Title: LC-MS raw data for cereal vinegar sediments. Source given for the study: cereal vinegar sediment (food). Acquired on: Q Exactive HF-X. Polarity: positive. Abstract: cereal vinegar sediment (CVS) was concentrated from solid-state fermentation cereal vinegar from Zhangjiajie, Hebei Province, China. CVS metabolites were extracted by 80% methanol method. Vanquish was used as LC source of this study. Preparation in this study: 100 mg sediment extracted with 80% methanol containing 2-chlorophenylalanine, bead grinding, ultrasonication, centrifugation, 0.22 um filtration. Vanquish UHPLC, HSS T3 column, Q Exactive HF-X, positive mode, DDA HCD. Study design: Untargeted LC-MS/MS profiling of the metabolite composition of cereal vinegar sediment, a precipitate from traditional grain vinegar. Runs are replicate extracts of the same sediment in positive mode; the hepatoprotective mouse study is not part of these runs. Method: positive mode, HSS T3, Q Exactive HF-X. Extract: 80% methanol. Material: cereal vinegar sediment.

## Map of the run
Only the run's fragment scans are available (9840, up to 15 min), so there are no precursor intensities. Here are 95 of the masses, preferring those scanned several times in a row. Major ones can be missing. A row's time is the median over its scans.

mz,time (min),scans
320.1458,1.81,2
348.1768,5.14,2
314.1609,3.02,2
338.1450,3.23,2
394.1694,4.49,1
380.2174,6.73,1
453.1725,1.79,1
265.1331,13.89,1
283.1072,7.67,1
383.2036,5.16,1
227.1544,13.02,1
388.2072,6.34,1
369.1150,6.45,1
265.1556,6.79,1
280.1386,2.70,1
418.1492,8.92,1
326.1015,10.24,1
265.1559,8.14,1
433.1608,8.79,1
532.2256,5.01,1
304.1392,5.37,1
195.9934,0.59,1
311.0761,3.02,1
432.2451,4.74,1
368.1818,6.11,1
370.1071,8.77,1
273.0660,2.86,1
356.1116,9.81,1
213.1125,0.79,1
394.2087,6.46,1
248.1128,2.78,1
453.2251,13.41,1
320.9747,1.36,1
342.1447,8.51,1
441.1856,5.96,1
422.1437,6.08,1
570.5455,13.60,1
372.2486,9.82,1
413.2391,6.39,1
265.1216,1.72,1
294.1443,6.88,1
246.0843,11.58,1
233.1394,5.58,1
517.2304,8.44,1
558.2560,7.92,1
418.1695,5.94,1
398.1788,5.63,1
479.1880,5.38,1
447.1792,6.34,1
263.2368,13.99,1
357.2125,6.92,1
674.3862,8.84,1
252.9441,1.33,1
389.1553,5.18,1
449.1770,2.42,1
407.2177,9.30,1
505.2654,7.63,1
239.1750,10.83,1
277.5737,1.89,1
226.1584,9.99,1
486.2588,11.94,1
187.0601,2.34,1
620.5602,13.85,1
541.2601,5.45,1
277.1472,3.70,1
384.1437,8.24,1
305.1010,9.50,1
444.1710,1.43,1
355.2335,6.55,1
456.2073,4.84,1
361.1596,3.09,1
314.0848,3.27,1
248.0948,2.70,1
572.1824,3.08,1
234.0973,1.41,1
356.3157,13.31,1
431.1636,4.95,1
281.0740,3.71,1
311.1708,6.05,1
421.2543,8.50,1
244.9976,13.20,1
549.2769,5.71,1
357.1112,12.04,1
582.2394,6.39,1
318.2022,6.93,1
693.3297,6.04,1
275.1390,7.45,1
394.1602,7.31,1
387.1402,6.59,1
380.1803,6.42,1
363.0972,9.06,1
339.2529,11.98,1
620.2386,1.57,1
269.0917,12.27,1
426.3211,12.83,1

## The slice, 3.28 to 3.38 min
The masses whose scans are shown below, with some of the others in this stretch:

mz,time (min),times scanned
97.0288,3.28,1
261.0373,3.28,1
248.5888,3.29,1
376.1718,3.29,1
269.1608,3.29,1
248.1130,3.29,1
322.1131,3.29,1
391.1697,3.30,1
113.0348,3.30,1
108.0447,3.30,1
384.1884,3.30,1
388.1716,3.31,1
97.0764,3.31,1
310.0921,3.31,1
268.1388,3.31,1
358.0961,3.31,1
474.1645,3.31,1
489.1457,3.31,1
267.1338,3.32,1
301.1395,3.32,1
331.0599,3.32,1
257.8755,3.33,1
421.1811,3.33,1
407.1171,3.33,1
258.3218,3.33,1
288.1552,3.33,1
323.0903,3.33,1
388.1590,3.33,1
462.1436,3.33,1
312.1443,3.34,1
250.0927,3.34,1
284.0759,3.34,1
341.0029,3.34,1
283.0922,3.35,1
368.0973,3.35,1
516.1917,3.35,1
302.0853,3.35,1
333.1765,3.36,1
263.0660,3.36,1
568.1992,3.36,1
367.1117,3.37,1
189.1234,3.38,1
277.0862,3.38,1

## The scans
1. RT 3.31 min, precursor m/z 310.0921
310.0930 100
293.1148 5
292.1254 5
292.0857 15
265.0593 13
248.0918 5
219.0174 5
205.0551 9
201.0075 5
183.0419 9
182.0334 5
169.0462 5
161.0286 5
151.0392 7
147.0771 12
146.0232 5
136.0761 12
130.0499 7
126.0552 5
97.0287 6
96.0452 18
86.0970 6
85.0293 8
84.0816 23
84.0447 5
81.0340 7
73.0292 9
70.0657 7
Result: Tentative composition C14H16NO7+. (p = 0.82)

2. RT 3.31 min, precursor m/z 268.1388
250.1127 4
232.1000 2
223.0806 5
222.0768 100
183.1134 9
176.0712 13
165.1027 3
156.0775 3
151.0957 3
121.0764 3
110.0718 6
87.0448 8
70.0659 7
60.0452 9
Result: Tentative composition C10H22NO7+. The call may need more than this one scan. Much of the strong signal is not assigned to this ion.

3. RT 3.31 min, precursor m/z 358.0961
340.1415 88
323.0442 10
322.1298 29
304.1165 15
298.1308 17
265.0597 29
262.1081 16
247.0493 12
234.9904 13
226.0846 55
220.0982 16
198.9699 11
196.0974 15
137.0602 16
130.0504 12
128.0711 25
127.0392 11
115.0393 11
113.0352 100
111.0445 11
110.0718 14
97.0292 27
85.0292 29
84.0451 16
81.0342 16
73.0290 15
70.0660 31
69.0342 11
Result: Low-mass fragments fit 128.0711 C6H10NO2+, 113.0352 C4H5N2O2+, 97.0292 C5H5O2+, 85.0292 C4H5O2+, 70.0660 C4H8N+. No confident formula. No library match.

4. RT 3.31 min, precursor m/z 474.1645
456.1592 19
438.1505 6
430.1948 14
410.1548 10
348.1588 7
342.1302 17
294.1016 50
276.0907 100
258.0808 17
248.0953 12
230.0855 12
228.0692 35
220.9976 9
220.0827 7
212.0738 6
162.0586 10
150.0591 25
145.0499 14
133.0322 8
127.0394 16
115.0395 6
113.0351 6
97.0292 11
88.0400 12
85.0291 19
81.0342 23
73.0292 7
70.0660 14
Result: Precursor loses C6H12O6 to 294.1016, C12H20O10 to 150.0591. Likely formula C17H31NO12S ([M+H]+, ion C17H32NO12S+). (p = 0.87)

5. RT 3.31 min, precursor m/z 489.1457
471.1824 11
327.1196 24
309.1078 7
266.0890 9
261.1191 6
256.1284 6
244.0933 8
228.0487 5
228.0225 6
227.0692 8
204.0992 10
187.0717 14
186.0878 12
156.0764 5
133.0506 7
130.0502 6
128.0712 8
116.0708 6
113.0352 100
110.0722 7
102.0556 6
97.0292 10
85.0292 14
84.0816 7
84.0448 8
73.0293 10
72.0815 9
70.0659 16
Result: Tentative composition C18H25N4O12+. (p = 0.63)

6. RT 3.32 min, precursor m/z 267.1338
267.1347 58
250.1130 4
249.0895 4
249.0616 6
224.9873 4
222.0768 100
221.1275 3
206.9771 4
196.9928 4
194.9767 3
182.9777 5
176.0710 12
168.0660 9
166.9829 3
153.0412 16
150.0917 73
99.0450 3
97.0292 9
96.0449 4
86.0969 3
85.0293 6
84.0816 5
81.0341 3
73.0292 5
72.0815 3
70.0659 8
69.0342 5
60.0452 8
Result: The ion is C13H19N2O4+. (p = 0.96)

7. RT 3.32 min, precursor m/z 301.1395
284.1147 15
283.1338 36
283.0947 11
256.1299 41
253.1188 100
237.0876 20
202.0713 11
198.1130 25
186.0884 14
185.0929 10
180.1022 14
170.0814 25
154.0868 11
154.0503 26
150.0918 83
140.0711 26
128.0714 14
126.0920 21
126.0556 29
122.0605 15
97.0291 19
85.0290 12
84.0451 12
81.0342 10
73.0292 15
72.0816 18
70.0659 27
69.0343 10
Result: Precursor loses NH3 to 284.1147. Low-mass fragments fit 154.0503 C7H8NO3+, 150.0918 C9H12NO+, 140.0711 C7H10NO2+, 126.0556 C6H8NO2+, 70.0659 C4H8N+. No confident formula. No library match.

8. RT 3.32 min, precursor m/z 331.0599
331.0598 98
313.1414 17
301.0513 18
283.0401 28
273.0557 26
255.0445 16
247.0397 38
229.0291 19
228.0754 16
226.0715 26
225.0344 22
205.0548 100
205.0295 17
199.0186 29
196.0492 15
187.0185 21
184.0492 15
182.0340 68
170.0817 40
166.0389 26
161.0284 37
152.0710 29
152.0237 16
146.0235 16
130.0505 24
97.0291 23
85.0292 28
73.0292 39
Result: Probably not a sample metabolite as such: calcium adduct ion, CaC14H15N2O5+. (p = 0.56)

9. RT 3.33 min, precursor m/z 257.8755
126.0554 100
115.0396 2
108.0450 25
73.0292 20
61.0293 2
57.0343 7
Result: No confident formula. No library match.

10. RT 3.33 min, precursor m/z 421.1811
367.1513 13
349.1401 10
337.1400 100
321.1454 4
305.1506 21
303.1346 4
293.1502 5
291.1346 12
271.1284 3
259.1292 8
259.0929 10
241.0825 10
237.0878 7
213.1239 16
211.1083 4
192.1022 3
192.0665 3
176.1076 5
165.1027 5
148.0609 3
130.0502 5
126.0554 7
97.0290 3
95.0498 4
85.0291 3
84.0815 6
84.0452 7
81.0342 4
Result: Precursor loses 3 H2O to 367.1513. Likely formula C17H28N2O10 ([M+H]+, ion C17H29N2O10+). (p = 0.85)

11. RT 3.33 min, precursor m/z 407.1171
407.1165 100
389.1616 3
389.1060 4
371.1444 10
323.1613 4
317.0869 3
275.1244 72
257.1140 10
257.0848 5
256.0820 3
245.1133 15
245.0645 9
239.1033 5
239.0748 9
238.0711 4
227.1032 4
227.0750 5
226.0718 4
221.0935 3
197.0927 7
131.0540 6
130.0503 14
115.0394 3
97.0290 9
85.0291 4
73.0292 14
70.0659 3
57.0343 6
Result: Precursor loses C6H10O5 to 245.0645. Low-mass fragments fit 130.0503 C5H8NO3+, 97.0290 C5H5O2+, 85.0291 C4H5O2+, 73.0292 C3H5O2+. No confident formula. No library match.

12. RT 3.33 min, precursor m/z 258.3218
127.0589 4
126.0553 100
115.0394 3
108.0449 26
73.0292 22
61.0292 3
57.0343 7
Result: No confident formula. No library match.

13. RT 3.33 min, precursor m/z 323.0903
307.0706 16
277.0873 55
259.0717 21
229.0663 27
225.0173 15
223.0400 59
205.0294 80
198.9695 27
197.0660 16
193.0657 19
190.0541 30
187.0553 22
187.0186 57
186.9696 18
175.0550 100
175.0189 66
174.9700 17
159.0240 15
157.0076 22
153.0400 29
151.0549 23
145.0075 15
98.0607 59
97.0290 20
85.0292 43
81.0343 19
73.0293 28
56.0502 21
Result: Reads as metal adduct ion. (p = 0.55)

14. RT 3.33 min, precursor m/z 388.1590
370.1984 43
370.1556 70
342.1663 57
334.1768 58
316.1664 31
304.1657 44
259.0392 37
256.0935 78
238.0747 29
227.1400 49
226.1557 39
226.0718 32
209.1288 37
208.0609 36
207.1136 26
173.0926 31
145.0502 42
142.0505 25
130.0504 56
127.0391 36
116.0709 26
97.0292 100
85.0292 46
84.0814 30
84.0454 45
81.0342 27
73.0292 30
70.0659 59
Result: Low-mass fragments fit 145.0502 C6H9O4+, 130.0504 C5H8NO3+, 97.0292 C5H5O2+, 85.0292 C4H5O2+, 70.0659 C4H8N+. No confident formula. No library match.

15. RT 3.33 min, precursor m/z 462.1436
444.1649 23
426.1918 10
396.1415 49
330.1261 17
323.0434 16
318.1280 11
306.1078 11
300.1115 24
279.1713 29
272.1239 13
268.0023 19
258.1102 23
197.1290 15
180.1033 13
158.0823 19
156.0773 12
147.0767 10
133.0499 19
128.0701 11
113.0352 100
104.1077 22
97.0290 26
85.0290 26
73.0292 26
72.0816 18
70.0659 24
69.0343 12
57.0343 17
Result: Low-mass fragments fit 113.0352 C4H5N2O2+, 97.0290 C5H5O2+, 85.0290 C4H5O2+, 73.0292 C3H5O2+, 70.0659 C4H8N+. No confident formula. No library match.

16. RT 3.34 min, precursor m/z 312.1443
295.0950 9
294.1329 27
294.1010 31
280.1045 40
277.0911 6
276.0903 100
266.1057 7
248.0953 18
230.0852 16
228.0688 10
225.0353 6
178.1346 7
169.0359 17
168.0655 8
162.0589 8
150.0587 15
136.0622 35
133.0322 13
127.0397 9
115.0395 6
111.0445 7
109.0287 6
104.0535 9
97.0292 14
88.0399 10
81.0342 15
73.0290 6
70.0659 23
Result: Low-mass fragments fit 136.0622 C5H6N5+, 97.0292 C5H5O2+, 88.0399 C3H6NO2+, 81.0342 C5H5O+, 70.0659 C4H8N+. No confident formula. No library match.

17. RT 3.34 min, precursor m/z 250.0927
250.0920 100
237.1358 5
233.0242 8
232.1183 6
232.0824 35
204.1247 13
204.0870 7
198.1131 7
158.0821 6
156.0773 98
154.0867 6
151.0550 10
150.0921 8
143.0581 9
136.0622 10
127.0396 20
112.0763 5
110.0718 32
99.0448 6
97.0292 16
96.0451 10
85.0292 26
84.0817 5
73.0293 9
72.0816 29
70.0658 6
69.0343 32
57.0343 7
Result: Precursor loses H2O to 232.0824. Low-mass fragments fit 156.0773 C6H10N3O2+, 110.0718 C5H8N3+, 85.0292 C4H5O2+, 72.0816 C4H10N+, 69.0343 C4H5O+. No confident formula. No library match.

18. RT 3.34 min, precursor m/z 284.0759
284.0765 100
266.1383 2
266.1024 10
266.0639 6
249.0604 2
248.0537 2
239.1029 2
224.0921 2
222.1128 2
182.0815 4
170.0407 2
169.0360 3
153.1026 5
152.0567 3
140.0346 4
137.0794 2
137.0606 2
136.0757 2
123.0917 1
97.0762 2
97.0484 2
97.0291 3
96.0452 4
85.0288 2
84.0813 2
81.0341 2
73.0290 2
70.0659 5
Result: Tentative composition C12H14NO7+. (p = 0.56)

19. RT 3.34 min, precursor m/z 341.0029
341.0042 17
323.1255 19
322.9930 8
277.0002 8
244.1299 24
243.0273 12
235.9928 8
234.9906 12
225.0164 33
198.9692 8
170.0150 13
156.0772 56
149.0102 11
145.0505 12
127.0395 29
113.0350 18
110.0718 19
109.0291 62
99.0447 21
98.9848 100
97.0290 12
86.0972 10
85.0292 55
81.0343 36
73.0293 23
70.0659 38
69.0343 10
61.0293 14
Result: Precursor loses H3PO4 to 243.0273. Low-mass fragments fit 127.0395 C6H7O3+, 109.0291 C6H5O2+, 85.0292 C4H5O2+, 81.0343 C5H5O+, 70.0659 C4H8N+. No confident formula. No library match.

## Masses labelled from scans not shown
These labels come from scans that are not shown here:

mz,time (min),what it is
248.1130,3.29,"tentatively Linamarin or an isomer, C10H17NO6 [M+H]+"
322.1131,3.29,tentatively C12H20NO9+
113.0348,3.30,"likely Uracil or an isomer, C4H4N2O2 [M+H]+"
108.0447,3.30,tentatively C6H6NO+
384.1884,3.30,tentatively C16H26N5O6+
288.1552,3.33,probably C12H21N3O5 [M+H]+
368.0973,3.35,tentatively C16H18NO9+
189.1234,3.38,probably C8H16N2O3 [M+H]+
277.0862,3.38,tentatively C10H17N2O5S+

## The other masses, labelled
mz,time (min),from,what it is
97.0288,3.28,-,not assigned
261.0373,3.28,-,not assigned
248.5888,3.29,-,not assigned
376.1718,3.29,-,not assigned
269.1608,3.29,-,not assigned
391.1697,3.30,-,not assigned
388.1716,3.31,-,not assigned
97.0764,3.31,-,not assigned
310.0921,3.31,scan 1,tentatively C14H16NO7+
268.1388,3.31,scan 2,tentatively C10H22NO7+ (the spectrum may be mixed)
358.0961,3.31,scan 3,not assigned
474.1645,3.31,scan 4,probably C17H31NO12S [M+H]+
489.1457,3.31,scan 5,tentatively C18H25N4O12+
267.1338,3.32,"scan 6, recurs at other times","C13H19N2O4+ (perhaps background, or a peak's tail)"
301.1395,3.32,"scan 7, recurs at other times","not assigned (perhaps background, or a peak's tail)"
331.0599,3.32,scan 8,probably a calcium adduct ion
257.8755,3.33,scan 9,not assigned
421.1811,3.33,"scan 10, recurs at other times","probably C17H28N2O10 [M+H]+ (perhaps background, or a peak's tail)"
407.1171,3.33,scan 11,not assigned
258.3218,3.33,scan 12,not assigned
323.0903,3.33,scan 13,probably a metal adduct ion
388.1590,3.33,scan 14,not assigned
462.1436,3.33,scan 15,not assigned
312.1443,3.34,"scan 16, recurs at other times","not assigned (perhaps background, or a peak's tail)"
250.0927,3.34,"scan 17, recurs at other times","not assigned (perhaps background, or a peak's tail)"
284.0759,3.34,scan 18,tentatively C12H14NO7+
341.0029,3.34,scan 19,not assigned
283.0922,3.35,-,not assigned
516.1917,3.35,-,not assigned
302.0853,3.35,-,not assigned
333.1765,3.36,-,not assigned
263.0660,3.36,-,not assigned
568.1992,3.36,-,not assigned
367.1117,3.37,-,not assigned